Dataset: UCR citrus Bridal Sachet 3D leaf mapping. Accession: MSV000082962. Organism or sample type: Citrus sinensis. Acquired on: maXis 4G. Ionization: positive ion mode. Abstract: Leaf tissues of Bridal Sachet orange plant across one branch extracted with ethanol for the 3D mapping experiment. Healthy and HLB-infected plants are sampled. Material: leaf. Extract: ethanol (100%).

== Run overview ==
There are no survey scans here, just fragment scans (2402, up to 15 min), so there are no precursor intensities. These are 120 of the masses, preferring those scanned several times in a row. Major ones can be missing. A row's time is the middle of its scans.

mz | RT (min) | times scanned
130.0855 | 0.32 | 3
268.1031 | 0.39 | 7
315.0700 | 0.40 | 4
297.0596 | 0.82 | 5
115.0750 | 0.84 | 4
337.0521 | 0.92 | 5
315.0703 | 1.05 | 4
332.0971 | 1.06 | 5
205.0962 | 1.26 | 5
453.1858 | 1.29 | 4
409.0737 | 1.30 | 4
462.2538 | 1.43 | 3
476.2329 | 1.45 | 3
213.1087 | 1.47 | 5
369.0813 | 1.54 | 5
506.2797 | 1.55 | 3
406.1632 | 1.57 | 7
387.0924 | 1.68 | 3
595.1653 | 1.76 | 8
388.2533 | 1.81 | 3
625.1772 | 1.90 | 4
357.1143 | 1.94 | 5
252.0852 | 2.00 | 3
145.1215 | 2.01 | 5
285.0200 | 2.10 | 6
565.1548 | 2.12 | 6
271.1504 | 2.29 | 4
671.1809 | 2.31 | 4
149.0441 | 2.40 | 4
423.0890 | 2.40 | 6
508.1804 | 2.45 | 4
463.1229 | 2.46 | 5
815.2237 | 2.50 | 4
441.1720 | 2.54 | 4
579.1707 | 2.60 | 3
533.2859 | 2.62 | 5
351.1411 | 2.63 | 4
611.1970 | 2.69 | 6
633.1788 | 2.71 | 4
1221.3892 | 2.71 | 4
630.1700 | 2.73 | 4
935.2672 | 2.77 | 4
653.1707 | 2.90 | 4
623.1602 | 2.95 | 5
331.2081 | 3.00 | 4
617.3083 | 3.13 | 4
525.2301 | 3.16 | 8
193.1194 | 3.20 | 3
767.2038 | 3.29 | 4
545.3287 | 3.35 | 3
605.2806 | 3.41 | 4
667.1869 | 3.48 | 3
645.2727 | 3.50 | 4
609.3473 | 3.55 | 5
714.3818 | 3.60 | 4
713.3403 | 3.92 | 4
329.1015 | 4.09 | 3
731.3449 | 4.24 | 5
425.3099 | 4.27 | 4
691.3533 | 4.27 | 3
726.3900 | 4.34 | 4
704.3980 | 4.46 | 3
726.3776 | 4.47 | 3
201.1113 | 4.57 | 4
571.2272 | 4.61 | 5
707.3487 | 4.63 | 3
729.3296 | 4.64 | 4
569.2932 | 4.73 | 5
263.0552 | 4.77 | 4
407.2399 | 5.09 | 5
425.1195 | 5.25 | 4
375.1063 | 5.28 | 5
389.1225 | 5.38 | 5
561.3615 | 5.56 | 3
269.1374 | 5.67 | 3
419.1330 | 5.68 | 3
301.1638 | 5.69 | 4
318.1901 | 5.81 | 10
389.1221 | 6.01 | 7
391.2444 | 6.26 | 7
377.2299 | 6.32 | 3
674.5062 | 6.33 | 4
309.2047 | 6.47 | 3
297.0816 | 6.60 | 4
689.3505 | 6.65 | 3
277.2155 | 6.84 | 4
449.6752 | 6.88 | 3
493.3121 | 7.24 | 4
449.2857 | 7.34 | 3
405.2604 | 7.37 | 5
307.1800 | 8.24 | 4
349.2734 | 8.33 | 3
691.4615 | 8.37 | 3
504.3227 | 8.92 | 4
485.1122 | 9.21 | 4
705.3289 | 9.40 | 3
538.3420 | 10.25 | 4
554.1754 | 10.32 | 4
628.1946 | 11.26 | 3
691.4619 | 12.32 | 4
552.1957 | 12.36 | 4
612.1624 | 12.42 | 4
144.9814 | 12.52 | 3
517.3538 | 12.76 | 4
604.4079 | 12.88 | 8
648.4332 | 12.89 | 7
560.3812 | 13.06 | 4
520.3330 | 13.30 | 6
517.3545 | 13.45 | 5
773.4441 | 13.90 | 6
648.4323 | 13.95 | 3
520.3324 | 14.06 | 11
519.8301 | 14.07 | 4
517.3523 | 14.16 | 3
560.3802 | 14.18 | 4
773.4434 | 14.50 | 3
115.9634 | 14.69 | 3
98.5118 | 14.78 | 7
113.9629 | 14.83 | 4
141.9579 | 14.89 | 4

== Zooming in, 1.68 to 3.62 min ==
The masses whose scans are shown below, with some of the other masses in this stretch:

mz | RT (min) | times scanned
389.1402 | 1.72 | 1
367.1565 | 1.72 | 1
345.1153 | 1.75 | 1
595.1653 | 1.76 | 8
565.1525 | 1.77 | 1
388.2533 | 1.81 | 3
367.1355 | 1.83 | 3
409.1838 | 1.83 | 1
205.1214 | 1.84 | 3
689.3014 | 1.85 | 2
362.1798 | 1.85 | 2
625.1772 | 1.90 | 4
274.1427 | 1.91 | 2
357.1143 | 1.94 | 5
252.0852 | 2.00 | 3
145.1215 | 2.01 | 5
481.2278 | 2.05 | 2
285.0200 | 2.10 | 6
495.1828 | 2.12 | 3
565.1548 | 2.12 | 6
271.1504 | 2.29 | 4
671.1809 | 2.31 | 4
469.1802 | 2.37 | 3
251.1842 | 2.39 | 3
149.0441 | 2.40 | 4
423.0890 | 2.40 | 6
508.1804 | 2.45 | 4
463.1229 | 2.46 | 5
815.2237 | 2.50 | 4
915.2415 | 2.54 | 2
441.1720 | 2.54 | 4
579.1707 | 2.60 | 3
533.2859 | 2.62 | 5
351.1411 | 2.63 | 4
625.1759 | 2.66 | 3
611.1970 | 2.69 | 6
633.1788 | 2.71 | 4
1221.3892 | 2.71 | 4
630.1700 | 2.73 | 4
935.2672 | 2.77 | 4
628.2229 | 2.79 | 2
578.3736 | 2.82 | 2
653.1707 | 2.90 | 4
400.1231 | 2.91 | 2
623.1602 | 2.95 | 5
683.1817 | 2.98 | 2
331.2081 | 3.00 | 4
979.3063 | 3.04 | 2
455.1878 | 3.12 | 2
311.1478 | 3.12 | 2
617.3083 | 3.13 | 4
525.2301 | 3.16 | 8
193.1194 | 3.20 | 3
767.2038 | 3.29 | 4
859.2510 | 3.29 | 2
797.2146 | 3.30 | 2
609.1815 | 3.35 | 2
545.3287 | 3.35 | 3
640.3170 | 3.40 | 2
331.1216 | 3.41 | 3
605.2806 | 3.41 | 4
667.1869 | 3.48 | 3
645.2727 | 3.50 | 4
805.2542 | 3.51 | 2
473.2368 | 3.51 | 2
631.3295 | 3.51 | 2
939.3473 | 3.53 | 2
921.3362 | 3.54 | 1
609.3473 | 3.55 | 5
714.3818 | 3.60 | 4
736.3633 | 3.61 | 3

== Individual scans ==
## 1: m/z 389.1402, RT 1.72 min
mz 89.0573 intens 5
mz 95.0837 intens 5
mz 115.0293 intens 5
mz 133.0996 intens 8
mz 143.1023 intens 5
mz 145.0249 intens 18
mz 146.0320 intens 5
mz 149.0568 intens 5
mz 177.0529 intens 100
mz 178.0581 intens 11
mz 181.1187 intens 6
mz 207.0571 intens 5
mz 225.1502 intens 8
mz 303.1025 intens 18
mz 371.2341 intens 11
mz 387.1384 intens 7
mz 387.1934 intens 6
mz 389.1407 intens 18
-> Ion formula probably C24H21O5+. Another ion of the same compound would help confirm this. Confidence 0.54.
Peak formulas, by exact mass: 95.0837 C7H11+; 133.0996 C10H13+; 177.0529 C10H9O3+; 303.1025 C20H15O3+

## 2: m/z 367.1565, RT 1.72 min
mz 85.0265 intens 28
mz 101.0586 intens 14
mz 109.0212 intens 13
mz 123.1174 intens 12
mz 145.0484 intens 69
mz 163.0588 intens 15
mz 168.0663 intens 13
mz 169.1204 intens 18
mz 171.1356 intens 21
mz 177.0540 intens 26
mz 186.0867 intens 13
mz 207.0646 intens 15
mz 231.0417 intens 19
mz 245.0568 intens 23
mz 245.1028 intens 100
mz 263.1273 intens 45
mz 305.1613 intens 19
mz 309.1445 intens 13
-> Likely formula C15H26O10 ([M+H]+, ion C15H27O10+). Confidence 0.84. Class: Saccharolipids. A better scan would help confirm this.
Peak formulas, by exact mass: 101.0586 C5H9O2+; 123.1174 C9H15+; 145.0484 C6H9O4+; 163.0588 C6H11O5+; 169.1204 C10H17O2+; 177.0540 C10H9O3+; 245.1028 C11H17O6+; 305.1613 C14H25O7+

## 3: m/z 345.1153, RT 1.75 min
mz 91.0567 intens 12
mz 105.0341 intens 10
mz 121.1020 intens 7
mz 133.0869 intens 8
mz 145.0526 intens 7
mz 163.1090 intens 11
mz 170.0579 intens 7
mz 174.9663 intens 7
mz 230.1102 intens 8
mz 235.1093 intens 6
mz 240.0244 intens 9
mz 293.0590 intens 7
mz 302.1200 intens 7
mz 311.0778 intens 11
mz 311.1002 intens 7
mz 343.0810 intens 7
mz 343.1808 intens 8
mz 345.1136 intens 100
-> Ion formula probably C13H22NaO9+. Another ion of the same compound would help confirm this.

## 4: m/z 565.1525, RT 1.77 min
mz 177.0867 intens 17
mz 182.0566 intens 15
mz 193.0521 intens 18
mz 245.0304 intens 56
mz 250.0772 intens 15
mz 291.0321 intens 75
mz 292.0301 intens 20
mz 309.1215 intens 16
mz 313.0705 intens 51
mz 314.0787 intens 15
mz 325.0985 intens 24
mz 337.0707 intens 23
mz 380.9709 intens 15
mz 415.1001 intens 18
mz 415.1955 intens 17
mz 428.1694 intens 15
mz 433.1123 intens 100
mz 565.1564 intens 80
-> Ion formula probably C26H29O14+. Confidence 0.58.
Peak formulas, by exact mass: 245.0304 C9H9O8+; 291.0321 C10H11O10+; 313.0705 C17H13O6+; 337.0707 C19H13O6+; 415.1001 C21H19O9+; 433.1123 C21H21O10+; 565.1564 C26H29O14+ (precursor)

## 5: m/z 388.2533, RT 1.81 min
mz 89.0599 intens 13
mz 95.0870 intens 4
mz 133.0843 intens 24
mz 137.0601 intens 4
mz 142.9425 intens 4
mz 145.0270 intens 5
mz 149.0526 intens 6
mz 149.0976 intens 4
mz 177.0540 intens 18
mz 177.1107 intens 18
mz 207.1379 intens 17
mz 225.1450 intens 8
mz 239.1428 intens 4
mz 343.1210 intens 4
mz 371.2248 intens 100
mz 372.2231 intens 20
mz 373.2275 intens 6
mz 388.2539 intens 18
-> Likely Octaethylene glycol, OCCOCCOCCOCCOCCOCCOCCOCCO (C16H34O9, [M+NH4]+). Confidence 0.85. Class: Organooxygen compounds. A better scan would help confirm this.
Chance of each structure for C16H34O9 [M+NH4]+: Octaethylene glycol, OCCOCCOCCOCCOCCOCCOCCOCCO (85%); something else (15%)
Peak formulas, by exact mass: 89.0599 C4H9O2+; 133.0843 C6H13O3+; 145.0270 C9H5O2+; 177.0540 C10H9O3+; 177.1107 C8H17O4+; 207.1379 C13H19O2+; 371.2248 C16H35O9+; 372.2231 C15H34NO9+; 388.2539 C16H38NO9+ (precursor)

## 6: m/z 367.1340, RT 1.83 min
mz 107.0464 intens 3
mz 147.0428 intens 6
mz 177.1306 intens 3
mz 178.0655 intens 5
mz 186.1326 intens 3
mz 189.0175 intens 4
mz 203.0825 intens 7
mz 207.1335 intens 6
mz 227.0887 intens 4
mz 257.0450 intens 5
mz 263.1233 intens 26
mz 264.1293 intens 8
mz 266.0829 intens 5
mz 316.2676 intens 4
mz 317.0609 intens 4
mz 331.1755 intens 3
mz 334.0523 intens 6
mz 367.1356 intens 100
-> Ion formula probably C16H24NaO8+. A better scan would help confirm this. Confidence 0.73.
Peak formulas, by exact mass: 107.0464 C5H8NaO+; 147.0428 C9H7O2+; 207.1335 C11H20NaO2+; 263.1233 C13H20NaO4+

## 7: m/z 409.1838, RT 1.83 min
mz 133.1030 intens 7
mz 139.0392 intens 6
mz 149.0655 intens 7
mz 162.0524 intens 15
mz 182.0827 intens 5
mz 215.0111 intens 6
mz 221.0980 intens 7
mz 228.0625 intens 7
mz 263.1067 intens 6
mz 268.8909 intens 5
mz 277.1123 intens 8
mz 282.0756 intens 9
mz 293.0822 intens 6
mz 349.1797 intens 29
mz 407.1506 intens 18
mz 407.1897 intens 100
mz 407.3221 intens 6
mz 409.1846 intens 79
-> Comes out with scan 5, and the two masses fit one molecule, C16H34O9, as [M+NH4]+ there and [M+K]+ here. The ion is then C16H34KO9+.

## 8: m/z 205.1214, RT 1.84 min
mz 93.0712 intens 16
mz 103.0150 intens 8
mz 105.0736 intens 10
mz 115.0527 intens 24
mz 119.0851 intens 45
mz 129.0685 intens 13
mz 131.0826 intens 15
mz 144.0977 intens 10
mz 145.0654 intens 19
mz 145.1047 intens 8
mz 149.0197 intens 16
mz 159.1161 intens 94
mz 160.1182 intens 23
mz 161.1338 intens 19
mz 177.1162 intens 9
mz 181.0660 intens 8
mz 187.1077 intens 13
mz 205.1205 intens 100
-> Ion formula probably C13H17O2+. Confidence 0.90.
Peak formulas, by exact mass: 115.0527 C9H7+; 119.0851 C9H11+; 129.0685 C10H9+; 145.0654 C10H9O+; 159.1161 C12H15+; 205.1205 C13H17O2+ (precursor)

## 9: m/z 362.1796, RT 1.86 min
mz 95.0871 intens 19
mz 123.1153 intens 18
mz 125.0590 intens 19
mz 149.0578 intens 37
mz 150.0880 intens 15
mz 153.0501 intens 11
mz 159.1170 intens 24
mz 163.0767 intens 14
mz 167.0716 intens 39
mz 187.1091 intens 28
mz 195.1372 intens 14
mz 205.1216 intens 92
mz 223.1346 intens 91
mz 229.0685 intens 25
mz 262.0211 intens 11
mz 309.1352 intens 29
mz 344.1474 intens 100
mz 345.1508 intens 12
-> Composition C16H28NO8+; not identified further. A better scan would help confirm this. Confidence 0.91.
Peak formulas, by exact mass: 123.1153 C9H15+; 125.0590 C7H9O2+; 149.0578 C9H9O2+; 159.1170 C12H15+; 195.1372 C12H19O2+; 205.1216 C13H17O2+; 229.0685 C10H13O6+

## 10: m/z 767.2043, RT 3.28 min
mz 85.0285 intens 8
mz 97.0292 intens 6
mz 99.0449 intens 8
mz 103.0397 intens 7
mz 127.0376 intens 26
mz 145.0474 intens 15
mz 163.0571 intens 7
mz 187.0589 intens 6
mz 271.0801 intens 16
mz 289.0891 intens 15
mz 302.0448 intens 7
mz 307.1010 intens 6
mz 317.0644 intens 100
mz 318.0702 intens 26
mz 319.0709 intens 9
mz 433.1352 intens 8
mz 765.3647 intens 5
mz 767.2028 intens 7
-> Likely formula C34H38O20 ([M+H]+, ion C34H39O20+). Confidence 0.85.
Chance of each structure for C34H38O20 [M+H]+: COc1cc(-c2oc3cc(O)cc(O)c3c(=O)c2OC2OC(COC(=O)CC(C)(O)CC(=O)O)C(O)C(O)C2OC2OC(C)C(=O)C(O)C2O)ccc1O (in silico) (11%); something else (89%)
Peak formulas, by exact mass: 85.0285 C4H5O2+; 97.0292 C5H5O2+; 99.0449 C5H7O2+; 103.0397 C4H7O3+; 127.0376 C6H7O3+; 187.0589 C8H11O5+; 271.0801 C12H15O7+; 289.0891 C12H17O8+; 307.1010 C12H19O9+; 317.0644 C16H13O7+; 433.1352 C18H25O12+; 767.2028 C34H39O20+ (precursor)

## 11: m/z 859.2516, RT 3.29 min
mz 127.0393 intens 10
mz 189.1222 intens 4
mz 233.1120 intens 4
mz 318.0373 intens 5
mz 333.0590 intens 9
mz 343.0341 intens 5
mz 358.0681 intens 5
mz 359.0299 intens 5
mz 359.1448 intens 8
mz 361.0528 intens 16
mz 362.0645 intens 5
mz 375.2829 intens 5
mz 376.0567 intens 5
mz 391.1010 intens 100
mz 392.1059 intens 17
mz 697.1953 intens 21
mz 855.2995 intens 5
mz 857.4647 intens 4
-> Ion formula probably C37H47O23+. Confidence 0.82.
Peak formulas, by exact mass: 127.0393 C6H7O3+; 333.0590 C16H13O8+; 361.0528 C17H13O9+; 391.1010 C19H19O9+; 697.1953 C31H37O18+

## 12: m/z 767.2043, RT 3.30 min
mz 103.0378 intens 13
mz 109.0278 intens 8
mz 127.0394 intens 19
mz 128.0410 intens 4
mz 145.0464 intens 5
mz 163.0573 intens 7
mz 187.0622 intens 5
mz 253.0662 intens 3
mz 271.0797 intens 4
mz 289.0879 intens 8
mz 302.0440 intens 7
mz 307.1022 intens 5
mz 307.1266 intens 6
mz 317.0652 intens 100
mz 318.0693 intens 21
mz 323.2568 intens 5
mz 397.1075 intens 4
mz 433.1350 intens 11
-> Likely formula C34H38O20 ([M+H]+, ion C34H39O20+). Confidence 0.85.
Chance of each structure for C34H38O20 [M+H]+: COc1cc(-c2oc3cc(O)cc(O)c3c(=O)c2OC2OC(COC(=O)CC(C)(O)CC(=O)O)C(O)C(O)C2OC2OC(C)C(=O)C(O)C2O)ccc1O (in silico) (11%); something else (89%)
Peak formulas, by exact mass: 103.0378 C4H7O3+; 109.0278 C6H5O2+; 127.0394 C6H7O3+; 271.0797 C12H15O7+; 289.0879 C12H17O8+; 307.1022 C12H19O9+; 317.0652 C16H13O7+; 397.1075 C25H17O5+; 433.1350 C18H25O12+

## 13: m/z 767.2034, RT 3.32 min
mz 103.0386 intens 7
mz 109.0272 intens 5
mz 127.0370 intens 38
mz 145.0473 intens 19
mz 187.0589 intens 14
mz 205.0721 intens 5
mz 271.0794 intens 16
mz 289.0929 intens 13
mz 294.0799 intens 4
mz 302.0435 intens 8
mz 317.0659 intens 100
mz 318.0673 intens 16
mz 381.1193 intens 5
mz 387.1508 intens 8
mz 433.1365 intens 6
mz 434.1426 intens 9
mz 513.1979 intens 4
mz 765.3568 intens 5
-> Likely formula C34H38O20 ([M+H]+, ion C34H39O20+). Confidence 0.82.
Chance of each structure for C34H38O20 [M+H]+: COc1cc(-c2oc3cc(O)cc(O)c3c(=O)c2OC2OC(COC(=O)CC(C)(O)CC(=O)O)C(O)C(O)C2OC2OC(C)C(=O)C(O)C2O)ccc1O (in silico) (11%); something else (89%)
Peak formulas, by exact mass: 103.0386 C4H7O3+; 109.0272 C6H5O2+; 127.0370 C6H7O3+; 187.0589 C8H11O5+; 271.0794 C12H15O7+; 289.0929 C12H17O8+; 317.0659 C16H13O7+; 387.1508 C14H27O12+; 433.1365 C18H25O12+; 513.1979 C24H33O12+

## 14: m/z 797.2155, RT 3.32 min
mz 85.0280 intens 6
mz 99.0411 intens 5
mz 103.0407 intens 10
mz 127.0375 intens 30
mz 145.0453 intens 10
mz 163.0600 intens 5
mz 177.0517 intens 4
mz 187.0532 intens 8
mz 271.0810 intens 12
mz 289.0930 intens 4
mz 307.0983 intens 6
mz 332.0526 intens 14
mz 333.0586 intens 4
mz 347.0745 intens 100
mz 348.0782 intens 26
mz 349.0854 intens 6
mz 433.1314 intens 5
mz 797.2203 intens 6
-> Likely formula C35H40O21 ([M+H]+, ion C35H41O21+). Confidence 0.87.
Peak formulas, by exact mass: 85.0280 C4H5O2+; 127.0375 C6H7O3+; 163.0600 C6H11O5+; 271.0810 C12H15O7+; 289.0930 C12H17O8+; 347.0745 C17H15O8+; 349.0854 C24H13O3+; 433.1314 C18H25O12+

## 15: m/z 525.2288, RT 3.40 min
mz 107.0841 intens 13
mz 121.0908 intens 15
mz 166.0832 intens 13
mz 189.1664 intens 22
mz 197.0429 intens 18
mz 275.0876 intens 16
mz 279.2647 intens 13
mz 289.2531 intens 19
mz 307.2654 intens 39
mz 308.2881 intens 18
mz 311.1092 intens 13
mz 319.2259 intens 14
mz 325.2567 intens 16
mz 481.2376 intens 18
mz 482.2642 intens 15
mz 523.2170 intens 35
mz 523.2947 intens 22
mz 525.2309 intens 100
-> Ion formula probably C24H38NaO11+. A better scan would help confirm this.

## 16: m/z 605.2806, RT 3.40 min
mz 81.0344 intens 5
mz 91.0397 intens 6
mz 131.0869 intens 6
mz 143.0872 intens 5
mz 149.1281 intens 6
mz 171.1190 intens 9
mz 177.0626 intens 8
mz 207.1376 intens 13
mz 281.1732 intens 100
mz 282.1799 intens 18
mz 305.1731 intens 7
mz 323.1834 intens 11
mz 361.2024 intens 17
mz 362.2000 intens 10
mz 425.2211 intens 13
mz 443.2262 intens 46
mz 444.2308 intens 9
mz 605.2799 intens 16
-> Neutral losses: C6H10O5 to 443.2262, C12H20O10 to 281.1732. Low-mass fragments fit 81.0344 C5H5O+.

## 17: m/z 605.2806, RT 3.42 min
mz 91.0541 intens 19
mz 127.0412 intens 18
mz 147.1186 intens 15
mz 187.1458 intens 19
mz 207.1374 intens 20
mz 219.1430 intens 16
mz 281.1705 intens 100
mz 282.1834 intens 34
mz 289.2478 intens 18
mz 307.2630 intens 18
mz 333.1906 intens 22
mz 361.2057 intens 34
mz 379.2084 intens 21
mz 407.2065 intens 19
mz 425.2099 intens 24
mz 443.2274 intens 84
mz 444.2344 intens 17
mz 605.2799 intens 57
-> Neutral losses: C6H10O5 to 443.2274, C12H20O10 to 281.1705. Low-mass fragments fit 91.0541 C7H7+.

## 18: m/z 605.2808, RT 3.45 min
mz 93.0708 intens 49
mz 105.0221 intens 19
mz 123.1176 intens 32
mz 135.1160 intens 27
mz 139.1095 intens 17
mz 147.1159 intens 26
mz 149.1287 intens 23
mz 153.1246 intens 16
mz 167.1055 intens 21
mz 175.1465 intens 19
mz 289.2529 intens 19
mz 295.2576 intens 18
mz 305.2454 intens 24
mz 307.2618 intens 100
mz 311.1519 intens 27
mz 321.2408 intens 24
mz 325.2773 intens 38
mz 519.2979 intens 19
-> Low-mass fragments fit 123.1176 C9H15+, 93.0708 C7H9+.

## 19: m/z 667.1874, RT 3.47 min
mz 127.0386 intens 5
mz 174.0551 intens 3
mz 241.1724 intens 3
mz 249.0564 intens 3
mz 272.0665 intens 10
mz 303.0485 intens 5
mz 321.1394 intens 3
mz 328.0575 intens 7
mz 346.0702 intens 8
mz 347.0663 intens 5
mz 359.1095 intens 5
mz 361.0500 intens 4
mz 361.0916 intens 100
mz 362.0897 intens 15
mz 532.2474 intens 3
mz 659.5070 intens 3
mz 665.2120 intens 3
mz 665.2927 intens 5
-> Likely formula C30H34O17 ([M+H]+, ion C30H35O17+). Confidence 0.72.
Peak formulas, by exact mass: 127.0386 C6H7O3+; 303.0485 C15H11O7+; 359.1095 C19H19O7+; 361.0916 C18H17O8+

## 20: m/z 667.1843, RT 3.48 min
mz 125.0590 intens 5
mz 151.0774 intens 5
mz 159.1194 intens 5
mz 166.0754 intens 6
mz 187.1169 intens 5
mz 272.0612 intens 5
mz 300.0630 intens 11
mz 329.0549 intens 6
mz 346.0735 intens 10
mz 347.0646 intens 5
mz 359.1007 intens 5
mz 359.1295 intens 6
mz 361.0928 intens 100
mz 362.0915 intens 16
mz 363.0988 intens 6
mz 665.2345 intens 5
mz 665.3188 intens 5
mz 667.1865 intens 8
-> Ion formula probably C30H35O17+. Confidence 0.66.
Peak formulas, by exact mass: 125.0590 C7H9O2+; 667.1865 C30H35O17+ (precursor)

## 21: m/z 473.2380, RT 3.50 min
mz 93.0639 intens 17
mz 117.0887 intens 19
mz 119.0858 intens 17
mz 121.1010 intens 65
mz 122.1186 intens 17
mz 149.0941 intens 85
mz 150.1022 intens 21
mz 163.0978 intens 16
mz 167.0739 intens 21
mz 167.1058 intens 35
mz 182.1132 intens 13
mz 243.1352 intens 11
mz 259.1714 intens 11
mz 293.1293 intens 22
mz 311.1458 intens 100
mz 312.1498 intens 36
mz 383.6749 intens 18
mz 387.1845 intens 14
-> Ion formula probably C23H37O10+. A better scan would help confirm this. Confidence 0.73.
Peak formulas, by exact mass: 119.0858 C9H11+; 121.1010 C9H13+; 149.0941 C10H13O+; 167.1058 C10H15O2+; 243.1352 C16H19O2+; 311.1458 C16H23O6+

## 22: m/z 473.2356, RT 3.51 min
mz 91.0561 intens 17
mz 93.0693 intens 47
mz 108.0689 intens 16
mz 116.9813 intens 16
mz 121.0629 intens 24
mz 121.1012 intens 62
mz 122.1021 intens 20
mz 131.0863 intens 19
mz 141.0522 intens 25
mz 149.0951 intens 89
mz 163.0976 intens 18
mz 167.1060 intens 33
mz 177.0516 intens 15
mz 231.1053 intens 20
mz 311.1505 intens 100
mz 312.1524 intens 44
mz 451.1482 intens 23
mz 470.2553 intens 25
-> Ion formula probably C23H37O10+. A better scan would help confirm this. Confidence 0.73.
Peak formulas, by exact mass: 93.0693 C7H9+; 116.9813 C3HO5+; 121.0629 C8H9O+; 121.1012 C9H13+; 131.0863 C10H11+; 149.0951 C10H13O+; 167.1060 C10H15O2+; 311.1505 C16H23O6+

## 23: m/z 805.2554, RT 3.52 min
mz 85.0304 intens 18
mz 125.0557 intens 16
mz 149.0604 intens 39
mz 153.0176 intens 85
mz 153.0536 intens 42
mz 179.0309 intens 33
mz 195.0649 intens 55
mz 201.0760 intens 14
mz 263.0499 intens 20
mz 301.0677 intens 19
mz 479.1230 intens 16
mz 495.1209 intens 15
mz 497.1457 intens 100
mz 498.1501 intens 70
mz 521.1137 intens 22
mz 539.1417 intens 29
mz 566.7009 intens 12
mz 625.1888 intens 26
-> Ion formula probably C38H45O19+. Confidence 0.51.
Peak formulas, by exact mass: 149.0604 C9H9O2+; 153.0176 C7H5O4+; 153.0536 C8H9O3+; 195.0649 C10H11O4+; 201.0760 C9H13O5+; 301.0677 C16H13O6+; 479.1230 C15H27O17+; 495.1209 C15H27O18+; 521.1137 C20H25O16+; 625.1888 C32H33O13+

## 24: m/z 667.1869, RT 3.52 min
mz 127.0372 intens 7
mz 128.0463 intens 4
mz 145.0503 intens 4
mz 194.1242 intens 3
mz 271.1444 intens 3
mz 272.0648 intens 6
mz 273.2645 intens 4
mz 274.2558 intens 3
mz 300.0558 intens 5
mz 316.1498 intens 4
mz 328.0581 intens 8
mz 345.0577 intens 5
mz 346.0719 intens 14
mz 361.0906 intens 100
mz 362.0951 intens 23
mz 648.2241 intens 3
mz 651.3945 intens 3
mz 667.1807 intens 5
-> Likely formula C30H34O17 ([M+H]+, ion C30H35O17+). Confidence 0.93. Class: Flavonoids.
Chance of each structure for C30H34O17 [M+H]+: COc1cc(-c2cc(=O)c3c(O)c(OC)c(OC4OC(COC(=O)CC(C)(O)CC(=O)O)C(O)C(O)C4O)c(OC)c3o2)ccc1O (13%); COc1cc(-c2cc(=O)c3c(O)c(OC)c(O)c(OC)c3o2)ccc1OC1OC(COC(=O)CC(C)(O)CC(=O)O)C(O)C(O)C1O (9%); COc1cc(-c2cc(=O)c3c(O)c(OC)c(OC4OC(COC(=O)CC(C)(O)CC(=O)O)C(O)C(O)C4O)cc3o2)cc(OC)c1O (in silico) (7%); something else (71%)
Peak formulas, by exact mass: 127.0372 C6H7O3+; 145.0503 C6H9O4+; 345.0577 C17H13O8+; 361.0906 C18H17O8+; 667.1807 C30H35O17+ (precursor)

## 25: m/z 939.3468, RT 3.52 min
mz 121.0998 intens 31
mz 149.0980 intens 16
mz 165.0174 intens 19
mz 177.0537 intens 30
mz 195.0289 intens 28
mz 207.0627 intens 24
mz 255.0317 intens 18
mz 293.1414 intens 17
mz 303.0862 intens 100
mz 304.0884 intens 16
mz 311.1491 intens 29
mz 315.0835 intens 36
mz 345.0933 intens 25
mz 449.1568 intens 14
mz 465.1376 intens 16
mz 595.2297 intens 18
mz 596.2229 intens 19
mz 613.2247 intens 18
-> Likely formula C44H58O22 ([M+H]+, ion C44H59O22+). A better scan would help confirm this. Confidence 0.74.
Peak formulas, by exact mass: 121.0998 C9H13+; 165.0174 C8H5O4+; 177.0537 C10H9O3+; 195.0289 C9H7O5+; 207.0627 C11H11O4+; 255.0317 C7H11O10+; 303.0862 C16H15O6+; 311.1491 C16H23O6+; 315.0835 C17H15O6+; 345.0933 C18H17O7+; 449.1568 C26H25O7+; 465.1376 C22H25O11+; 613.2247 C32H37O12+

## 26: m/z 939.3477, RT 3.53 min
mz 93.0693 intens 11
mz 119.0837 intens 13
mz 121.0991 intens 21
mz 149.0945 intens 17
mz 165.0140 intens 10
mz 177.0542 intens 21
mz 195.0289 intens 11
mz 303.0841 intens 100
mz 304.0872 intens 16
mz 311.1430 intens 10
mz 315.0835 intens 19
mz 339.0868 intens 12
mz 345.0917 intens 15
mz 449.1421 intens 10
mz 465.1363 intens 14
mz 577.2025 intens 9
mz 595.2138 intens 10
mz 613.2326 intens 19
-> Likely formula C44H58O22 ([M+H]+, ion C44H59O22+). Confidence 0.76.
Peak formulas, by exact mass: 93.0693 C7H9+; 119.0837 C9H11+; 149.0945 C10H13O+; 177.0542 C10H9O3+; 195.0289 C9H7O5+; 303.0841 C16H15O6+; 311.1430 C23H19O+; 315.0835 C17H15O6+; 339.0868 C19H15O6+; 345.0917 C25H13O2+; 449.1421 C22H25O10+; 465.1363 C22H25O11+; 577.2025 C32H33O10+; 595.2138 C32H35O11+; 613.2326 C25H41O17+

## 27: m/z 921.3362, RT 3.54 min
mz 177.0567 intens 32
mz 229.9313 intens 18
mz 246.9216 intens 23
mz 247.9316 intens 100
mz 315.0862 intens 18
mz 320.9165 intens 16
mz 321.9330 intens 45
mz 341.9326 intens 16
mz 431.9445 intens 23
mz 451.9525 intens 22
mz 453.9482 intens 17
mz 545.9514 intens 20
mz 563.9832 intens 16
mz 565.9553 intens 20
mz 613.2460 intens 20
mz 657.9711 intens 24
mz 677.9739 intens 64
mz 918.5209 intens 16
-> Ion formula probably C44H57O21+. Another ion of the same compound would help confirm this. Much of the strong signal is not assigned to this ion.

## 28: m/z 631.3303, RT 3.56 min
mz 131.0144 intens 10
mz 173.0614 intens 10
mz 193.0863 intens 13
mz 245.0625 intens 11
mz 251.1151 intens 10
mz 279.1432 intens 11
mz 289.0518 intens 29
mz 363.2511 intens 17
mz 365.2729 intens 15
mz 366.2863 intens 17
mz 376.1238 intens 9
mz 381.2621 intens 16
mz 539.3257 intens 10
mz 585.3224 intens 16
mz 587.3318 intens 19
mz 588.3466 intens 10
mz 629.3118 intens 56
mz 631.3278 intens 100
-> Neutral losses: CH2O2 to 585.3224.

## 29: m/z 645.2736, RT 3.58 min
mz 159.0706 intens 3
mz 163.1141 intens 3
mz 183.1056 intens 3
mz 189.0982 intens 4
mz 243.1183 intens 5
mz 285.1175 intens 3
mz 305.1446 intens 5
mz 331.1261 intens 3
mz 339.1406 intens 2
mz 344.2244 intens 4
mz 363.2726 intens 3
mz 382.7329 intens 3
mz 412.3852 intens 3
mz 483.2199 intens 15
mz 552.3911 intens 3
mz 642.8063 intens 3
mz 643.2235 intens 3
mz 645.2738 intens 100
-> Neutral losses: C6H10O5 to 483.2199.

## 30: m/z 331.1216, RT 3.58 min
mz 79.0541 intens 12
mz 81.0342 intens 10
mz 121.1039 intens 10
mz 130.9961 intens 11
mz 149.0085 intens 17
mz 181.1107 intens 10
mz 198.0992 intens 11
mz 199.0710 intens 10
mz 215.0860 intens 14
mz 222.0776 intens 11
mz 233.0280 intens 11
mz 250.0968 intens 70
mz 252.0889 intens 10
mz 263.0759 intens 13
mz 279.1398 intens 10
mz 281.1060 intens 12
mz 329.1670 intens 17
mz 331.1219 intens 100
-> Low-mass fragments fit 79.0541 C6H7+.

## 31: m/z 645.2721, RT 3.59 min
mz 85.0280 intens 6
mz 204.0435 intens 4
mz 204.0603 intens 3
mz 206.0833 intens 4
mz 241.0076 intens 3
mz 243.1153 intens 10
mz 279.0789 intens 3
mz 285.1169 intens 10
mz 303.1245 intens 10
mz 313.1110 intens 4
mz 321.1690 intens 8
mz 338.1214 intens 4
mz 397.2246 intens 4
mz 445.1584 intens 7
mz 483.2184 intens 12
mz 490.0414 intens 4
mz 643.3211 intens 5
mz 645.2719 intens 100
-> Neutral losses: C6H10O5 to 483.2184, C12H20O10 to 321.1690.

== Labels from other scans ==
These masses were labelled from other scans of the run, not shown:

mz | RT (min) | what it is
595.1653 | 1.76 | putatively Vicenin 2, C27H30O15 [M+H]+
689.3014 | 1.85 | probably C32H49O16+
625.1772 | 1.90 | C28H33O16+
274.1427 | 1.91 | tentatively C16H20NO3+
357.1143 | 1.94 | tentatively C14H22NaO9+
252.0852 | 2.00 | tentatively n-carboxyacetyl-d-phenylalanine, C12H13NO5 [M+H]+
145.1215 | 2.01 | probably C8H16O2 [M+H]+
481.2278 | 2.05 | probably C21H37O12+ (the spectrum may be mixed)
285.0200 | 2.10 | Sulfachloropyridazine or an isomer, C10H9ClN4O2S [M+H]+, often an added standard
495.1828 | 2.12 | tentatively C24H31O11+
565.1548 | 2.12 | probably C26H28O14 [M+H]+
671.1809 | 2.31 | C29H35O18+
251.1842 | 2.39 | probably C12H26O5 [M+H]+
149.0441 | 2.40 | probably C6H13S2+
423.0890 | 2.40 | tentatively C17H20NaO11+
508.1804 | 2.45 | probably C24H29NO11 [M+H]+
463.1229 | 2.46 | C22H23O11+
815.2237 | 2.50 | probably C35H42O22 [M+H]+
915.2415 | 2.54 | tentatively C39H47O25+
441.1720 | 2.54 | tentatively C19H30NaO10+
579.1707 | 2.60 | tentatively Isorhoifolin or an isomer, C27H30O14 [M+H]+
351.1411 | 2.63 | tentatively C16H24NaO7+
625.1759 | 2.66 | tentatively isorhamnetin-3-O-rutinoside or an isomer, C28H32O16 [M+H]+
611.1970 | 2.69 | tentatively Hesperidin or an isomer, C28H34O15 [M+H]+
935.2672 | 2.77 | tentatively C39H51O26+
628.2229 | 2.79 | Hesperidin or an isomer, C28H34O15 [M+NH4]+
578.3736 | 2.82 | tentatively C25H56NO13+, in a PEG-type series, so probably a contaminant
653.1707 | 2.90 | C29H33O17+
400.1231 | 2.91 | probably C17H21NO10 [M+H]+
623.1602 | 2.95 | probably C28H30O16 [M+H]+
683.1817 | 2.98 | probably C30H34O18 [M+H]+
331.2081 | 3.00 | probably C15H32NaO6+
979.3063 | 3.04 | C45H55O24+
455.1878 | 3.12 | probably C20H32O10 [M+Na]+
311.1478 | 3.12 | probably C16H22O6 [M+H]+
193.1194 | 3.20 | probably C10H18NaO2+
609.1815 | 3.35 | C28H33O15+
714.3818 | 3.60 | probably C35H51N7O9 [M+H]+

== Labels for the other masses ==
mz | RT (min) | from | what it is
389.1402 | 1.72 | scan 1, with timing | tentatively C24H21O5+, though it may just be [M+Na]+ of the molecule that gives 367.1565 (C15H26O10)
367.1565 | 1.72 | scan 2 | probably C15H26O10 [M+H]+
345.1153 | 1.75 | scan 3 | tentatively C13H22NaO9+
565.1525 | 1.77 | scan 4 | tentatively C26H29O14+
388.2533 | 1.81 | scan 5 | likely Octaethylene glycol, C16H34O9 [M+NH4]+, usually a lab contaminant
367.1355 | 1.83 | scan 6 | tentatively C16H24NaO8+
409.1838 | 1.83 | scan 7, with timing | probably [M+K]+ of the molecule that gives 388.2533 (likely Octaethylene glycol), usually a lab contaminant
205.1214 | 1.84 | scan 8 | tentatively C13H17O2+
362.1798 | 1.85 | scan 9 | probably C16H28NO8+
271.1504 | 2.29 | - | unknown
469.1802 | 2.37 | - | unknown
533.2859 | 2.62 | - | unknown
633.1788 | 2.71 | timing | probably [M+Na]+ of the molecule that gives 628.2229 (Hesperidin or an isomer)
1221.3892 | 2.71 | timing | probably [2M+H]+ of the molecule that gives 628.2229 (Hesperidin or an isomer)
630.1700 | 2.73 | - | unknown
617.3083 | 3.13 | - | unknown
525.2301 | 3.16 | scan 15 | tentatively C24H38NaO11+
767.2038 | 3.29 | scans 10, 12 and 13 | probably C34H38O20 [M+H]+
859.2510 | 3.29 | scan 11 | tentatively C37H47O23+
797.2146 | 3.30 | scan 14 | probably C35H40O21 [M+H]+
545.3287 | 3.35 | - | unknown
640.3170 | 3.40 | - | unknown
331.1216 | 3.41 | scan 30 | unknown
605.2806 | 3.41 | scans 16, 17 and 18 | unknown
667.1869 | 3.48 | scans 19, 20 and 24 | probably C30H34O17 [M+H]+
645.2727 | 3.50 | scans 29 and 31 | unknown
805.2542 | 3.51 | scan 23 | tentatively C38H45O19+
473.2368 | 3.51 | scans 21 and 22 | tentatively C23H37O10+
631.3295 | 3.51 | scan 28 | unknown
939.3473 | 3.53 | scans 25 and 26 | probably C44H58O22 [M+H]+
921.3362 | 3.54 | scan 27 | tentatively C44H57O21+ (the spectrum may be mixed)
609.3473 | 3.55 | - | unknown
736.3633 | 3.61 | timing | probably [M+Na]+ of the molecule that gives 714.3818 (C35H51N7O9)

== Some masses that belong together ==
- At 1.81 min, 2 masses probably come from one molecule, likely Octaethylene glycol (C16H34O9), usually a lab contaminant: 388.2533 [M+NH4]+ and 409.1838 [M+K]+.
- At 2.79 min, 3 masses probably come from one molecule, Hesperidin or an isomer (C28H34O15): 628.2229 [M+NH4]+, 633.1788 [M+Na]+ and 1221.3892 [2M+H]+.
- At 3.60 min, 2 masses probably come from one molecule, C35H51N7O9: 714.3818 [M+H]+ and 736.3633 [M+Na]+.